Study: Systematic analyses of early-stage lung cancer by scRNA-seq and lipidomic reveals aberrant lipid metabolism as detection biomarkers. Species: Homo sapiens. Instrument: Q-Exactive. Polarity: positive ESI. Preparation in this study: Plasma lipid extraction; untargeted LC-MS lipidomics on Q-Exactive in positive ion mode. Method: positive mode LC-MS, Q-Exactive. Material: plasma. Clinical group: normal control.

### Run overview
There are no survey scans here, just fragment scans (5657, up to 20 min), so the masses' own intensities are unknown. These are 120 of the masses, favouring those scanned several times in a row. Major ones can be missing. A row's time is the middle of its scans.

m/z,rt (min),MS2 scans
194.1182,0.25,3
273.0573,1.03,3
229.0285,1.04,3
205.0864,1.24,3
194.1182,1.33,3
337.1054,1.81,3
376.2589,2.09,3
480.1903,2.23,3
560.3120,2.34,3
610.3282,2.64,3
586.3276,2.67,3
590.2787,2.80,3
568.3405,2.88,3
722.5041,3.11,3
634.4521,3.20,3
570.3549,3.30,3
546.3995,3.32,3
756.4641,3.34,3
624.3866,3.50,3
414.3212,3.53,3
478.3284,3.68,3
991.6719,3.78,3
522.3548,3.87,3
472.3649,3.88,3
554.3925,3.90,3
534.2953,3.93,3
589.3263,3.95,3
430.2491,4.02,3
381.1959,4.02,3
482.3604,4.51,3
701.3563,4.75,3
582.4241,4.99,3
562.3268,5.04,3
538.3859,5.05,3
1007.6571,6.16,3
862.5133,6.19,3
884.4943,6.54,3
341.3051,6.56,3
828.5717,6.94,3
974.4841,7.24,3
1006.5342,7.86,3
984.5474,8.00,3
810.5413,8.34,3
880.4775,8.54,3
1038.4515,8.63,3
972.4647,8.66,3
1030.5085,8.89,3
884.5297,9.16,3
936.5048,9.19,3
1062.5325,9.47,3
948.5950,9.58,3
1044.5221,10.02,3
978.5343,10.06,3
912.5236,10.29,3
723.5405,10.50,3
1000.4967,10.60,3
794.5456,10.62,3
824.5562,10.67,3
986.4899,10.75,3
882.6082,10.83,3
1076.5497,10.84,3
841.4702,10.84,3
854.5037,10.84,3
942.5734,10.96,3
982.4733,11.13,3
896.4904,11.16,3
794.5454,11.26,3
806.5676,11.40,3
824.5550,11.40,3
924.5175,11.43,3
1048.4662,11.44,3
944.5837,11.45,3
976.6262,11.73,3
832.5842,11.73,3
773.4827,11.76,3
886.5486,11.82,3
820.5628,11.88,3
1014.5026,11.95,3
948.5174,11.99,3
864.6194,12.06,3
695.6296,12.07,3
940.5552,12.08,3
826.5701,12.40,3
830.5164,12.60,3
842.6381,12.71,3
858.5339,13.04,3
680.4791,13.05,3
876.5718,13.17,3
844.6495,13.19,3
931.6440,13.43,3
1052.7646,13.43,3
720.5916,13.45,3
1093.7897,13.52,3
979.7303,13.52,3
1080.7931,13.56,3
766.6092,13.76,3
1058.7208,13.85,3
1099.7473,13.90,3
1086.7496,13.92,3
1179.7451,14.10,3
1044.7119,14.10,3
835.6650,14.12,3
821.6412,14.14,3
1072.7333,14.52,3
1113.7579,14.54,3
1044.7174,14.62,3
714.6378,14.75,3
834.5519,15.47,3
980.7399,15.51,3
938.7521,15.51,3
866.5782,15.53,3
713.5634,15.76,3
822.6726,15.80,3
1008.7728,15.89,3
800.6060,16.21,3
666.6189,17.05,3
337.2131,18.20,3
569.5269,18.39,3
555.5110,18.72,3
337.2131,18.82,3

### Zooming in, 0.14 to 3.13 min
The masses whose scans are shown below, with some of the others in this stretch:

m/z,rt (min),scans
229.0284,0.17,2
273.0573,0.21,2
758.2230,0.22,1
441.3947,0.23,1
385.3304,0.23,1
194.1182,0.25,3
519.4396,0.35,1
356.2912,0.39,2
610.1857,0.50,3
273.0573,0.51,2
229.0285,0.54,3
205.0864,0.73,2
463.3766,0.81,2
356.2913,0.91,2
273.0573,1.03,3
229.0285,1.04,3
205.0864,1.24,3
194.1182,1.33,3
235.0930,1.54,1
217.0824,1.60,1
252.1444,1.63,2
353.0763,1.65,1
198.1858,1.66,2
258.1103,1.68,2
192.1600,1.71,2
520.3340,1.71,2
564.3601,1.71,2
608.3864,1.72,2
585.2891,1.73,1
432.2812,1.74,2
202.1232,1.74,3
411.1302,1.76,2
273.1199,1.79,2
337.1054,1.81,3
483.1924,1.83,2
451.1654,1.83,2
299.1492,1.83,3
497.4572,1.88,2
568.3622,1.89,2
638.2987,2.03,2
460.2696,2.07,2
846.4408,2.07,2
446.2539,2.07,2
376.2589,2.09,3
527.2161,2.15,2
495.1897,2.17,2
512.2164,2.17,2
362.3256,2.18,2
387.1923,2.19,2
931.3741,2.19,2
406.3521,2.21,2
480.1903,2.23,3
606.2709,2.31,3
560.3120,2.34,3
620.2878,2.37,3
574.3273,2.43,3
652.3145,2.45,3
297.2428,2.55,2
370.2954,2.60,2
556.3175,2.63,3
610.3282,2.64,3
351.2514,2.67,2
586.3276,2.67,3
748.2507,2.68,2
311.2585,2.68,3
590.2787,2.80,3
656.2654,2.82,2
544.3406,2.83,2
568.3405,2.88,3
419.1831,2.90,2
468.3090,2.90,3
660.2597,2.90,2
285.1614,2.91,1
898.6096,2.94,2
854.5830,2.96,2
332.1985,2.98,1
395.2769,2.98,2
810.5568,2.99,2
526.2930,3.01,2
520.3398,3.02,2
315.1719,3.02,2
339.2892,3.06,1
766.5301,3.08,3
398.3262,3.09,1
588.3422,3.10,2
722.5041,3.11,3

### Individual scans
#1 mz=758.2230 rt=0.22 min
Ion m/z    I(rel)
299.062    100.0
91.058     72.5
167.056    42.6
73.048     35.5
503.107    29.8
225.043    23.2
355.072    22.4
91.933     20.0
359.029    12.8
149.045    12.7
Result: Likely siloxane background ion. (p = 0.95)

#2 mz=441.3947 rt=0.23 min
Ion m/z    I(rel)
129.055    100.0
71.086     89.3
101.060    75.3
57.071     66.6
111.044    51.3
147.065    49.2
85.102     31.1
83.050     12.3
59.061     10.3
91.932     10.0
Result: C27H53O4+; most likely C27H52O4 as [M+H]+. No structure assigned. (p = 0.88). Class: Fatty Acyls.
Peak assignments: 57.071 = C4H9+; 71.086 = C5H11+; 83.050 = C5H7O+; 85.102 = C6H13+; 101.060 = C5H9O2+; 111.044 = C6H7O2+; 129.055 = C6H9O3+; 147.065 = C6H11O4+
Ranked candidates for C27H52O4 [M+H]+: CCCCCCCCCCCCCOC(=O)CCCCC(=O)OCCCCCCCC (in silico), p=14%; none of these, p=86%

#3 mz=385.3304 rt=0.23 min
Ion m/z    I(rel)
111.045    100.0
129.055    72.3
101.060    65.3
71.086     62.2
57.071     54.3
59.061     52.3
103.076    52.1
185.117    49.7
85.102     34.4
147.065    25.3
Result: C23H45O4+; most likely C23H44O4 as [M+H]+. No structure assigned. (p = 0.77). Class: Fatty Acyls.
Peak assignments: 57.071 = C4H9+; 71.086 = C5H11+; 85.102 = C6H13+; 101.060 = C5H9O2+; 103.076 = C5H11O2+; 111.045 = C6H7O2+; 129.055 = C6H9O3+; 147.065 = C6H11O4+; 185.117 = C10H17O3+
Ranked candidates for C23H44O4 [M+H]+: CCCCCCCCCCCCCOC(=O)CCCCC(=O)OCC(C)C (in silico), p=8%; CCCCCCCCCCCCCOC(=O)CCCCC(=O)OCCCC (in silico), p=3%; none of these, p=89%

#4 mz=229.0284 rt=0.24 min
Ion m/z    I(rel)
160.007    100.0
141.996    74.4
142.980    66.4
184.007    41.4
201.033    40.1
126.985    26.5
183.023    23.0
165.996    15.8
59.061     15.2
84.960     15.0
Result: Likely metal adduct ion. (p = 0.65)

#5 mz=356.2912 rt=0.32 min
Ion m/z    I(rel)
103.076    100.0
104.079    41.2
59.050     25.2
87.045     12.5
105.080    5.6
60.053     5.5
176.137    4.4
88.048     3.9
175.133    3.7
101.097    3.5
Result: C17H40NO6+; most likely C17H36O6 as [M+NH4]+. No structure assigned. The selected precursor is its M+2 isotope peak. (p = 0.78)

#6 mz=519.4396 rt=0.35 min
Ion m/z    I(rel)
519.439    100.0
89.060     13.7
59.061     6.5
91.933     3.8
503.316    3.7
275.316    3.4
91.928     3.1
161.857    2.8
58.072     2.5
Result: Ion formula probably C31H60NaO4+. Another ion of the same compound would help confirm this.

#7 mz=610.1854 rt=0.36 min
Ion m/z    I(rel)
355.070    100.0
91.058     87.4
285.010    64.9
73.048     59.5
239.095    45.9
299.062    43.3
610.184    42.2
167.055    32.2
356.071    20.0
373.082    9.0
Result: Likely siloxane background ion. (p = 0.95)

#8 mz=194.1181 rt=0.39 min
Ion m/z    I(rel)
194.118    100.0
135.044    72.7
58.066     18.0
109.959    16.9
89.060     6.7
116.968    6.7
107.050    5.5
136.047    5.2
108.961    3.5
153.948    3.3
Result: C11H16NO2+; most likely C11H15NO2 as [M+H]+. No structure assigned. (p = 0.80).
Peak assignments: 58.066 = C3H8N+; 107.050 = C7H7O+ loss of C4H9NO; 135.044 = C8H7O2+ loss of C3H9N; 194.118 = precursor
Ranked candidates for C11H15NO2 [M+H]+: Butyl 4-aminobenzoate, CCCCOC(=O)c1ccc(N)cc1, p=20%; pentyl pyridine-4-carboxylate, CCCCCOC(=O)c1ccncc1, p=4%; none of these, p=76%

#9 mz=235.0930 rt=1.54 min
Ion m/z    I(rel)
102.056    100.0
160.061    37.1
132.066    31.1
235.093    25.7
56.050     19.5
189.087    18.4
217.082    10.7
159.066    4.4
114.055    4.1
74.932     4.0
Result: Likely Ethylenediaminetriacetic acid, O=C(O)CNCCN(CC(=O)O)CC(=O)O (C8H14N2O6, [M+H]+). (p = 0.71). Class: Carboxylic acids and derivatives.
Peak assignments: 56.050 = C3H6N+; 102.056 = C4H8NO2+; 114.055 = C5H8NO2+; 132.066 = C5H10NO3+; 159.066 = C7H11O4+ loss of CH4N2O2; 160.061 = C6H10NO4+ loss of C2H5NO2; 189.087 = C7H13N2O4+ loss of CH2O2; 217.082 = C8H13N2O5+ loss of H2O; 235.093 = precursor
Ranked candidates for C8H14N2O6 [M+H]+: Ethylenediaminetriacetic acid, O=C(O)CNCCN(CC(=O)O)CC(=O)O, p=71%; none of these, p=29%

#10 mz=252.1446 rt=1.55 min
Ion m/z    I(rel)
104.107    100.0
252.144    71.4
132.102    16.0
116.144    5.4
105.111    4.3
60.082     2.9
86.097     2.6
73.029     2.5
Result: C10H22NO6+; most likely C10H22NO6 as [M]+. No structure assigned. (p = 0.79).
Peak assignments: 104.107 = C5H14NO+; 116.144 = C7H18N+; 132.102 = C6H14NO2+; 252.144 = precursor
Ranked candidates for C10H22NO6 [M]+: C[N+](C)(C)CCOC(=O)C(O)C(O)C(O)CO (in silico), p=20%; none of these, p=80%

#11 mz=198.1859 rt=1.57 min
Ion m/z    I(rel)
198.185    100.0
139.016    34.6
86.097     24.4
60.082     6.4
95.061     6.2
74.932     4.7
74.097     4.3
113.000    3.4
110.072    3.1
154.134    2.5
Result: Ion formula probably C12H24NO+. This spectrum alone may not be enough to confirm it.

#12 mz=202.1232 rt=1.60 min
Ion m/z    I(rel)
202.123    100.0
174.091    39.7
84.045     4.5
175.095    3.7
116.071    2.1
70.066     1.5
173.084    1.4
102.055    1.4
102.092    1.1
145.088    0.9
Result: [M+H]+ of C13H15NO; best candidate, uncertain: 6-ethoxy-2,4-dimethylquinoline, CCOc1ccc2nc(C)cc(C)c2c1. (p = 0.64).
Peak assignments: 84.045 = C4H6NO+; 174.091 = C11H12NO+ loss of C2H4; 202.123 = precursor
Ranked candidates for C13H15NO [M+H]+: 6-ethoxy-2,4-dimethylquinoline, CCOc1ccc2nc(C)cc(C)c2c1, p=64%; none of these, p=36%

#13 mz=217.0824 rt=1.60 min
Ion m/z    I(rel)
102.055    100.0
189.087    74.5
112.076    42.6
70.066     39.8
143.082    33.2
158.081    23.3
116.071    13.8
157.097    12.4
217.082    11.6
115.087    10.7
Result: Elutes with scan 9, and the two masses fit one molecule, C8H14N2O6, as [M+H]+ there and [M+H-H2O]+ here. The ion is then C8H13N2O5+.
Peak assignments: 70.066 = C4H8N+; 102.055 = C4H8NO2+; 112.076 = C6H10NO+; 115.087 = C5H11N2O+; 116.071 = C5H10NO2+; 143.082 = C6H11N2O2+ loss of C2H2O3; 158.081 = C7H12NO3+ loss of CHNO2; 189.087 = C7H13N2O4+ loss of CO; 217.082 = precursor
Ranked candidates: Ethylenediaminetriacetic acid, O=C(O)CNCCN(CC(=O)O)CC(=O)O as [M+H-H2O]+, p=6%; 2-[4-(carboxymethyl)-3-oxopiperazin-1-yl]acetic acid, O=C(O)CN1CCN(CC(=O)O)C(=O)C1 as [M+H]+, p=4%; none of these, p=90%

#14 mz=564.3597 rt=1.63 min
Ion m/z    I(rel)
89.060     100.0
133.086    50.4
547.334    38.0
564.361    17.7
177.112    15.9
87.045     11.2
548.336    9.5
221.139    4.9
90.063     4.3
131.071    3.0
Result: Neutral formula C24H50O13 ([M+NH4]+); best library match dodecaethylene glycol, SMILES OCCOCCOCCOCCOCCOCCOCCOCCOCCOCCOCCOCCO.
Peak assignments: 87.045 = C4H7O2+; 89.060 = C4H9O2+; 131.071 = C6H11O3+; 133.086 = C6H13O3+; 177.112 = C8H17O4+; 221.139 = C10H21O5+; 547.334 = C24H51O13+ loss of NH3; 564.361 = precursor

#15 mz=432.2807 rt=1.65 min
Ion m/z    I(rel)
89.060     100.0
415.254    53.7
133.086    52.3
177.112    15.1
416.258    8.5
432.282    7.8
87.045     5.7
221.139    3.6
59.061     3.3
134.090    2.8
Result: Likely Nonaethylene glycol, OCCOCCOCCOCCOCCOCCOCCOCCOCCO (C18H38O10, [M+NH4]+). (p = 0.87).
Peak assignments: 87.045 = C4H7O2+; 89.060 = C4H9O2+; 133.086 = C6H13O3+; 177.112 = C8H17O4+; 415.254 = C18H39O10+ loss of NH3; 432.282 = precursor
Ranked candidates for C18H38O10 [M+NH4]+: Nonaethylene glycol, OCCOCCOCCOCCOCCOCCOCCOCCOCCO, p=87%; none of these, p=13%

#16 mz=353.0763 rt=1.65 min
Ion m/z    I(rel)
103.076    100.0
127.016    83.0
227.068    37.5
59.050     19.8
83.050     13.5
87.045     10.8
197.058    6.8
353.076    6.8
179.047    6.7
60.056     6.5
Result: C9H23O10P2+; most likely C9H22O10P2 as [M+H]+. No structure assigned. (p = 0.91).
Peak assignments: 59.050 = C3H7O+; 83.050 = C5H7O+; 87.045 = C4H7O2+; 103.076 = C5H11O2+; 127.016 = C2H8O4P+; 179.047 = C6H12O4P+; 197.058 = C6H14O5P+; 227.068 = C7H16O6P+; 353.076 = precursor
Ranked candidates for C9H22O10P2 [M+H]+: COP(=O)(OC)OCC(CO)(CO)COP(=O)(OC)OC (in silico), p=21%; none of these, p=79%

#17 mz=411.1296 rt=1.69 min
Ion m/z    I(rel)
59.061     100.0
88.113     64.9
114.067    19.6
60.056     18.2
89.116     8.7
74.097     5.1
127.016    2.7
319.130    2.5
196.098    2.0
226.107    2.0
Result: Low-mass fragments fit 88.113 C5H14N+, 74.097 C4H12N+, 59.061 C2H7N2+. Formula candidates: C20H19N4O6+, score 0.18. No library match.

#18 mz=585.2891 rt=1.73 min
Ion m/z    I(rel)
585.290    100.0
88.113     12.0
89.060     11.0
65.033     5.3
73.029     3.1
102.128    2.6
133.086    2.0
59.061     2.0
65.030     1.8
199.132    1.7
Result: Comes out with scan 14, and together they fit one molecule, C24H50O13, as [M+NH4]+ there and [M+K]+ here. From this scan alone: Low-mass fragments fit 102.128 C6H16N+, 89.060 C4H9O2+, 88.113 C5H14N+, 73.029 C3H5O2+, 59.061 C2H7N2+. Commonly read as 89.060 (polyethylene glycol unit), though other structures fit. Formula: undetermined. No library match.

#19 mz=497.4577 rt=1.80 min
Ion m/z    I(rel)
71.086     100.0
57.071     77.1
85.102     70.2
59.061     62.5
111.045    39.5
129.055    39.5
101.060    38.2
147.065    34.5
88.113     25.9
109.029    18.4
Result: Composition C31H61O4+; not identified further. (p = 0.93). Class: Fatty Acyls. A better scan would help confirm this.
Peak assignments: 57.071 = C4H9+; 71.086 = C5H11+; 85.102 = C6H13+; 101.060 = C5H9O2+; 109.029 = C6H5O2+; 111.045 = C6H7O2+; 129.055 = C6H9O3+; 147.065 = C6H11O4+

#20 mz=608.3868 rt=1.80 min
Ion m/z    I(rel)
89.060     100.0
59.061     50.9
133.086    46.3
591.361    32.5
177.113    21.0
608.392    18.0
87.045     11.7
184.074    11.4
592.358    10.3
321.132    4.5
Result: Likely HO-PEG13-OH, OCCOCCOCCOCCOCCOCCOCCOCCOCCOCCOCCOCCOCCO (C26H54O14, [M+NH4]+). (p = 0.71). Class: Organooxygen compounds.
Peak assignments: 87.045 = C4H7O2+; 89.060 = C4H9O2+; 133.086 = C6H13O3+; 177.113 = C8H17O4+; 321.132 = C17H21O6+; 591.361 = C26H55O14+ loss of NH3; 592.358 = C25H54NO14+ loss of CH4; 608.392 = precursor
Ranked candidates for C26H54O14 [M+NH4]+: HO-PEG13-OH, OCCOCCOCCOCCOCCOCCOCCOCCOCCOCCOCCOCCOCCO, p=71%; none of these, p=29%

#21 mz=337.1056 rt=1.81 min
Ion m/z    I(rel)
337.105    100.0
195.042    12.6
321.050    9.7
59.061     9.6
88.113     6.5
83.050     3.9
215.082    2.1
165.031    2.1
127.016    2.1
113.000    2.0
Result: Ion formula probably C15H22KO6+. Another ion of the same compound would help confirm this.

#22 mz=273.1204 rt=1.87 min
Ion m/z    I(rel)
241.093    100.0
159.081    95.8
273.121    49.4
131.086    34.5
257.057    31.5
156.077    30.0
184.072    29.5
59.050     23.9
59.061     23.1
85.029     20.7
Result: Ion formula probably C10H17N4O5+. A better scan would help confirm this. (p = 0.64).
Peak assignments: 59.050 = C3H7O+; 59.061 = C2H7N2+; 85.029 = C4H5O2+; 156.077 = C6H10N3O2+; 241.093 = C9H13N4O4+ loss of CH4O; 273.121 = precursor
Ranked candidates for C10H16N4O5 [M+H]+: 4,5-dimethoxy-1,3,7-trimethyl-9H-purine-2,6,8-trione, COC12NC(=O)N(C)C1(OC)C(=O)N(C)C(=O)N2C, p=10%; 4,5-dimethoxy-1,3,9-trimethyl-7H-purine-2,6,8-trione, COC12NC(=O)N(C)C1(OC)N(C)C(=O)N(C)C2=O, p=8%; 4,5-dimethoxy-1,7,9-trimethyl-3H-purine-2,6,8-trione, COC12NC(=O)N(C)C(=O)C1(OC)N(C)C(=O)N2C, p=3%; none of these, p=79%

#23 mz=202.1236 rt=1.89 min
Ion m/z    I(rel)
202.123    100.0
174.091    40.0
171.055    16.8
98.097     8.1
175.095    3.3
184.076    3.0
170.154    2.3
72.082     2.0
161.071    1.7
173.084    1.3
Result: Ion formula probably C13H16NO+. (p = 0.58).
Peak assignments: 72.082 = C4H10N+; 98.097 = C6H12N+; 174.091 = C11H12NO+ loss of C2H4; 202.123 = precursor
Ranked candidates for C13H15NO [M+H]+: 6-ethoxy-2,4-dimethylquinoline, CCOc1ccc2nc(C)cc(C)c2c1, p=37%; none of these, p=63%

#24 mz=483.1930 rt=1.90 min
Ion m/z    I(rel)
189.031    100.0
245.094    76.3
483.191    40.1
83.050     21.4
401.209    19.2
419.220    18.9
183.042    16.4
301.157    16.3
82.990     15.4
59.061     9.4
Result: Likely metal adduct ion. (p = 0.58)

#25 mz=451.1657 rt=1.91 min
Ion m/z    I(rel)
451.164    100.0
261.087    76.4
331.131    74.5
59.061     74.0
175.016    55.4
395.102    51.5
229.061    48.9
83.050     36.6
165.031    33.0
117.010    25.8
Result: Losses from the precursor: C4H8 to 395.102. Low-mass fragments fit 59.061 C2H7N2+. Formula candidates: C21H28N2O7P+, score 0.09. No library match.

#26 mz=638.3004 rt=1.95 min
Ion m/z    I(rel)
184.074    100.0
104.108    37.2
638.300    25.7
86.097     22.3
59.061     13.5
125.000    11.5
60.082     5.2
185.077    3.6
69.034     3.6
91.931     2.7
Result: Low-mass fragments fit 104.108 C5H14NO+, 86.097 C5H12N+, 60.082 C3H10N+, 59.061 C2H7N2+. Commonly read as 104.108 (choline), though other structures fit. Formula: undetermined. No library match.

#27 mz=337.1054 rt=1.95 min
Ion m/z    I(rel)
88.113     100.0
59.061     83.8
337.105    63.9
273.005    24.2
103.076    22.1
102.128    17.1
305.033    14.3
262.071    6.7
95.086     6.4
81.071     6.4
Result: Ion formula probably C18H18NaO5+. This spectrum alone may not be enough to confirm it. Some main peaks are unassigned, so the spectrum may be mixed.

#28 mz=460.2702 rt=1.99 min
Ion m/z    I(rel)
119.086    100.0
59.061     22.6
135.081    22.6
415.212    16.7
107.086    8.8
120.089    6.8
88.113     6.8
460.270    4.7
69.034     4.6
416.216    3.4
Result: Losses from the precursor: C2H7N to 415.212. Low-mass fragments fit 119.086 C9H11+, 107.086 C8H11+, 88.113 C5H14N+, 59.061 C2H7N2+. Formula: undetermined. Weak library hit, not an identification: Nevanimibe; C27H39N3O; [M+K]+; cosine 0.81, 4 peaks.

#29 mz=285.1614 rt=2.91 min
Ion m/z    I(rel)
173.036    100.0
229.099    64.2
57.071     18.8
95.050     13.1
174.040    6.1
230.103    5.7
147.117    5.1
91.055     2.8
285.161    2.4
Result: C15H26O3P+; most likely C15H25O3P as [M+H]+. No structure assigned. (p = 0.98).
Peak assignments: 57.071 = C4H9+; 147.117 = C11H15+; 173.036 = C7H10O3P+; 229.099 = C11H18O3P+ loss of C4H8; 285.161 = precursor
Ranked candidates for C15H25O3P [M+H]+: (2,4-ditert-butylphenoxy)-methylphosphinic acid, CC(C)(C)c1ccc(OP(C)(=O)O)c(C(C)(C)C)c1, p=32%; (2,4-ditert-butylphenyl) methyl hydrogen phosphite, COP(O)Oc1ccc(C(C)(C)C)cc1C(C)(C)C, p=18%; none of these, p=50%

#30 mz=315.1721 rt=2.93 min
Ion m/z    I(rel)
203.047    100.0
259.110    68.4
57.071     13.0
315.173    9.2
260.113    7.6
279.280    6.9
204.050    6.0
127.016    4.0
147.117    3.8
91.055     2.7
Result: C16H28O4P+; most likely C16H27O4P as [M+H]+. No structure assigned. (p = 1.00). Class: Organic phosphoric acids and derivatives.
Peak assignments: 57.071 = C4H9+; 203.047 = C8H12O4P+; 259.110 = C12H20O4P+ loss of C4H8; 315.173 = precursor
Ranked candidates for C16H27O4P [M+H]+: COP(=O)(OC)Oc1ccc(C(C)(C)C)cc1C(C)(C)C (in silico), p=19%; none of these, p=81%

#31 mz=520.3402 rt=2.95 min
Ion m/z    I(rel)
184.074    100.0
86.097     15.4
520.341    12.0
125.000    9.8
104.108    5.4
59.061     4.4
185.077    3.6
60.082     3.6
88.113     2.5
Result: lysophosphatidylcholine; LPC 18:2; C26H50NO7P; [M+H]+. The chain is known only by its carbons and double bonds.
Peak assignments: 86.097 = C5H12N+; 104.108 = C5H14NO+; 125.000 = C2H6O4P+; 520.341 = precursor

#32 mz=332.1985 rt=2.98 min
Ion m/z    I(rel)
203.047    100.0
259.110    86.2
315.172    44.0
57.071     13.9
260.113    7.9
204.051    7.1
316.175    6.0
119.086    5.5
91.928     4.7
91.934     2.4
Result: Elutes with scan 30, and together they fit one molecule, C16H27O4P, as [M+H]+ there and [M+NH4]+ here. That would make the ion C16H31NO4P+.
Peak assignments: 57.071 = C4H9+; 119.086 = C9H11+; 203.047 = C8H12O4P+; 259.110 = C12H20O4P+ loss of C4H11N; 315.172 = C16H28O4P+ loss of NH3
Ranked candidates for C16H27O4P [M+NH4]+: COP(=O)(OC)Oc1ccc(C(C)(C)C)cc1C(C)(C)C (in silico), p=6%; COP(=O)(OC)Oc1cc(C(C)(C)C)cc(C(C)(C)C)c1 (in silico), p=5%; COP(=O)(OC)c1cc(C(C)(C)C)c(O)c(C(C)(C)C)c1 (in silico), p=3%; none of these, p=86%

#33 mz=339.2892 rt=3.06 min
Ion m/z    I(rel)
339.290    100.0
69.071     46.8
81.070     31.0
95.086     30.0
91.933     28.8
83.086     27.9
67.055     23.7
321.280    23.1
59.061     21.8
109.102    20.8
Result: Composition C21H39O3+; not identified further. (p = 1.00).
Peak assignments: 67.055 = C5H7+; 69.071 = C5H9+; 81.070 = C6H9+; 83.086 = C6H11+; 95.086 = C7H11+; 109.102 = C8H13+; 321.280 = C21H37O2+ loss of H2O; 339.290 = precursor

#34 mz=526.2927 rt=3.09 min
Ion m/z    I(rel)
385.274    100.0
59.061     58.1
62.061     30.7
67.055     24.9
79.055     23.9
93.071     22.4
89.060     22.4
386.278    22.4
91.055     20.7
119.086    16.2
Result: lysophosphatidylethanolamine; LPE 22:6; C27H44NO7P; [M+H]+.
Peak assignments: 62.061 = C2H8NO+; 67.055 = C5H7+; 79.055 = C6H7+; 91.055 = C7H7+; 93.071 = C7H9+; 119.086 = C9H11+

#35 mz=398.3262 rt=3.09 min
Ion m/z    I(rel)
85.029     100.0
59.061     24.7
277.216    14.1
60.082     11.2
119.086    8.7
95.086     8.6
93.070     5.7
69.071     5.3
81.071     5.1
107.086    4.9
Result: acylcarnitine; CAR 16:1; C23H43NO4; [M+H]+.
Peak assignments: 60.082 = C3H10N+; 69.071 = C5H9+; 81.071 = C6H9+; 85.029 = C4H5O2+; 93.070 = C7H9+; 95.086 = C7H11+; 107.086 = C8H11+; 119.086 = C9H11+

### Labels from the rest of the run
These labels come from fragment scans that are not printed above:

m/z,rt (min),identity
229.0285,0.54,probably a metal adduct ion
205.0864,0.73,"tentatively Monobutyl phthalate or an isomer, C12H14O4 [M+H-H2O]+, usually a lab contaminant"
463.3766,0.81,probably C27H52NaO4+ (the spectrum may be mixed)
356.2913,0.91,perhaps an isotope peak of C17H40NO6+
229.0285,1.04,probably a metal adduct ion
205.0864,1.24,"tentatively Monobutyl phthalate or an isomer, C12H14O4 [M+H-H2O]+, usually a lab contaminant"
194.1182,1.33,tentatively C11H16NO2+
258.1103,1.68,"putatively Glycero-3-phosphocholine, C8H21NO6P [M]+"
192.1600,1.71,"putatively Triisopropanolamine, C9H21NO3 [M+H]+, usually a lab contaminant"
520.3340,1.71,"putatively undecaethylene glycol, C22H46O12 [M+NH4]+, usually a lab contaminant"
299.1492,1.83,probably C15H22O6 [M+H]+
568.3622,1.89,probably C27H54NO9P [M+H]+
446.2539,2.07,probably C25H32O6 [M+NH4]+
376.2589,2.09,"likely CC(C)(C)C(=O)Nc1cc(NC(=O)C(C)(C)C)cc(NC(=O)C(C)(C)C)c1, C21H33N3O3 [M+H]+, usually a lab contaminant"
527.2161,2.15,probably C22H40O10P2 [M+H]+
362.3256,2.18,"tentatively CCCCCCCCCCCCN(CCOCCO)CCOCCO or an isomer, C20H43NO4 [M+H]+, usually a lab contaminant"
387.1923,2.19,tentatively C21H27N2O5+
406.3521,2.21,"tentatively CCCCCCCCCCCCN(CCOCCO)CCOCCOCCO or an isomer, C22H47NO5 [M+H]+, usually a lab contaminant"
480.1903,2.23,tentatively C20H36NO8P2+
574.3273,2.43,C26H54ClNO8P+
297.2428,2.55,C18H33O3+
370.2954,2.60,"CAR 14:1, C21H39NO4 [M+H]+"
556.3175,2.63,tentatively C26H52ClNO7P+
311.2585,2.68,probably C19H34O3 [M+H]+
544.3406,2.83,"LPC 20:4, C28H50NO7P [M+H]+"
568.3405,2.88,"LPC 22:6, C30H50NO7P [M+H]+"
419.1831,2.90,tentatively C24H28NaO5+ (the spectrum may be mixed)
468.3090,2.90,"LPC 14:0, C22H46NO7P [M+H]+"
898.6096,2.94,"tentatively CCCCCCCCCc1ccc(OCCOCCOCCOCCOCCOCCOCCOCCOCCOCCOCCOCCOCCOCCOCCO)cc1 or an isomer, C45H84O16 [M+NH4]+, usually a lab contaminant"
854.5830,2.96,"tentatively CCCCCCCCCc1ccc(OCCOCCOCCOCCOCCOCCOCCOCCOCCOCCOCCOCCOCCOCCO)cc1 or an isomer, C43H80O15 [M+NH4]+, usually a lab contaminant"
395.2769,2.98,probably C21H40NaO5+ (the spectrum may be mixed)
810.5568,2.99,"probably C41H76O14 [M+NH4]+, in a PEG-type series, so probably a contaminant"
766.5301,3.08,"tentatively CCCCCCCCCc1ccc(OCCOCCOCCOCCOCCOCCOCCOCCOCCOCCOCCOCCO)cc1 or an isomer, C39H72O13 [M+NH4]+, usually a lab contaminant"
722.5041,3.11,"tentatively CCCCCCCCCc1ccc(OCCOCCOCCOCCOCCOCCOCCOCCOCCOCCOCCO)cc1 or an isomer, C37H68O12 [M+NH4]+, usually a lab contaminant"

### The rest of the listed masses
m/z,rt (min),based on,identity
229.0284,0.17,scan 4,probably a metal adduct ion
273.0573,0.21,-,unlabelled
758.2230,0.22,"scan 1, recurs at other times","probably a siloxane background ion (perhaps background, or a peak's tail)"
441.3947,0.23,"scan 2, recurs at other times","probably C27H52O4 [M+H]+ (perhaps background, or a peak's tail)"
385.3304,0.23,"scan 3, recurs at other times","probably C23H44O4 [M+H]+ (perhaps background, or a peak's tail)"
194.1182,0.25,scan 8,probably C11H15NO2 [M+H]+
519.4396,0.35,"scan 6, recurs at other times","tentatively C31H60NaO4+ (perhaps background, or a peak's tail)"
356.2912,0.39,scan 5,perhaps an isotope peak of C17H40NO6+
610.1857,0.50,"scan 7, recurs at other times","probably a siloxane background ion (perhaps background, or a peak's tail)"
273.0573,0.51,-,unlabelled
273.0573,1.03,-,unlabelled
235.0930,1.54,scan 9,"likely Ethylenediaminetriacetic acid, C8H14N2O6 [M+H]+"
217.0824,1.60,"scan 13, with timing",probably [M+H-H2O]+ of the molecule that gives 235.0930 (likely Ethylenediaminetriacetic acid)
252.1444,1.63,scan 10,probably C10H22NO6 [M]+
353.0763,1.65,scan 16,probably C9H22O10P2 [M+H]+
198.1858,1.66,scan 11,tentatively C12H24NO+
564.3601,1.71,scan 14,"putatively dodecaethylene glycol, C24H50O13 [M+NH4]+, usually a lab contaminant"
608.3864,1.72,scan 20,"likely HO-PEG13-OH, C26H54O14 [M+NH4]+, usually a lab contaminant"
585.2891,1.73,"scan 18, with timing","probably [M+K]+ of the molecule that gives 564.3601 (putatively dodecaethylene glycol), usually a lab contaminant"
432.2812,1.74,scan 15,"likely Nonaethylene glycol, C18H38O10 [M+NH4]+, usually a lab contaminant"
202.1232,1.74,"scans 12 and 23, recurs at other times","tentatively 6-ethoxy-2,4-dimethylquinoline, C13H15NO [M+H]+ (perhaps background, or a peak's tail)"
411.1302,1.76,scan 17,unlabelled
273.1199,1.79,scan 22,tentatively C10H17N4O5+
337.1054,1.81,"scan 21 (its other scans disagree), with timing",probably [M+K]+ of the molecule that gives 299.1492 (C15H22O6)
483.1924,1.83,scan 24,probably a metal adduct ion
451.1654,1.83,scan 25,unlabelled
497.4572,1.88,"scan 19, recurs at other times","probably C31H61O4+ (perhaps background, or a peak's tail)"
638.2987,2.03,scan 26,unlabelled
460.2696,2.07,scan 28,unlabelled
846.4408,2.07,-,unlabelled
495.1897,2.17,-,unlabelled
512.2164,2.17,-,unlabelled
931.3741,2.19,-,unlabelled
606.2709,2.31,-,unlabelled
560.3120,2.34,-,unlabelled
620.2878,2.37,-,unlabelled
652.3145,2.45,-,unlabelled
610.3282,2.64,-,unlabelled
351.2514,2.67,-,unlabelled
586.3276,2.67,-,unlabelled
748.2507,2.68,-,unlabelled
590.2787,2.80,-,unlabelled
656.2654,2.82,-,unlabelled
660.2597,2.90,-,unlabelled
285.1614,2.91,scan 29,probably C15H25O3P [M+H]+
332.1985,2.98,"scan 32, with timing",probably [M+NH4]+ of the molecule that gives 315.1719 (C16H27O4P)
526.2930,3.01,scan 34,"LPE 22:6, C27H44NO7P [M+H]+"
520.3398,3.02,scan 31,"LPC 18:2, C26H50NO7P [M+H]+"
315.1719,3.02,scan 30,probably C16H27O4P [M+H]+
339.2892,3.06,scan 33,C21H39O3+
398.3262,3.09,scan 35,"CAR 16:1, C23H43NO4 [M+H]+"
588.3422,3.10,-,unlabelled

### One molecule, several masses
- At 1.54 min, 2 masses probably come from one molecule, likely Ethylenediaminetriacetic acid (C8H14N2O6): 235.0930 [M+H]+ and 217.0824 [M+H-H2O]+.
- At 1.71 min, 2 masses probably come from one molecule, putatively dodecaethylene glycol (C24H50O13), usually a lab contaminant: 564.3601 [M+NH4]+ and 585.2891 [M+K]+.
- At 1.83 min, 2 masses probably come from one molecule, C15H22O6: 299.1492 [M+H]+ and 337.1054 [M+K]+.
- At 3.02 min, 2 masses probably come from one molecule, C16H27O4P: 315.1719 [M+H]+ and 332.1985 [M+NH4]+.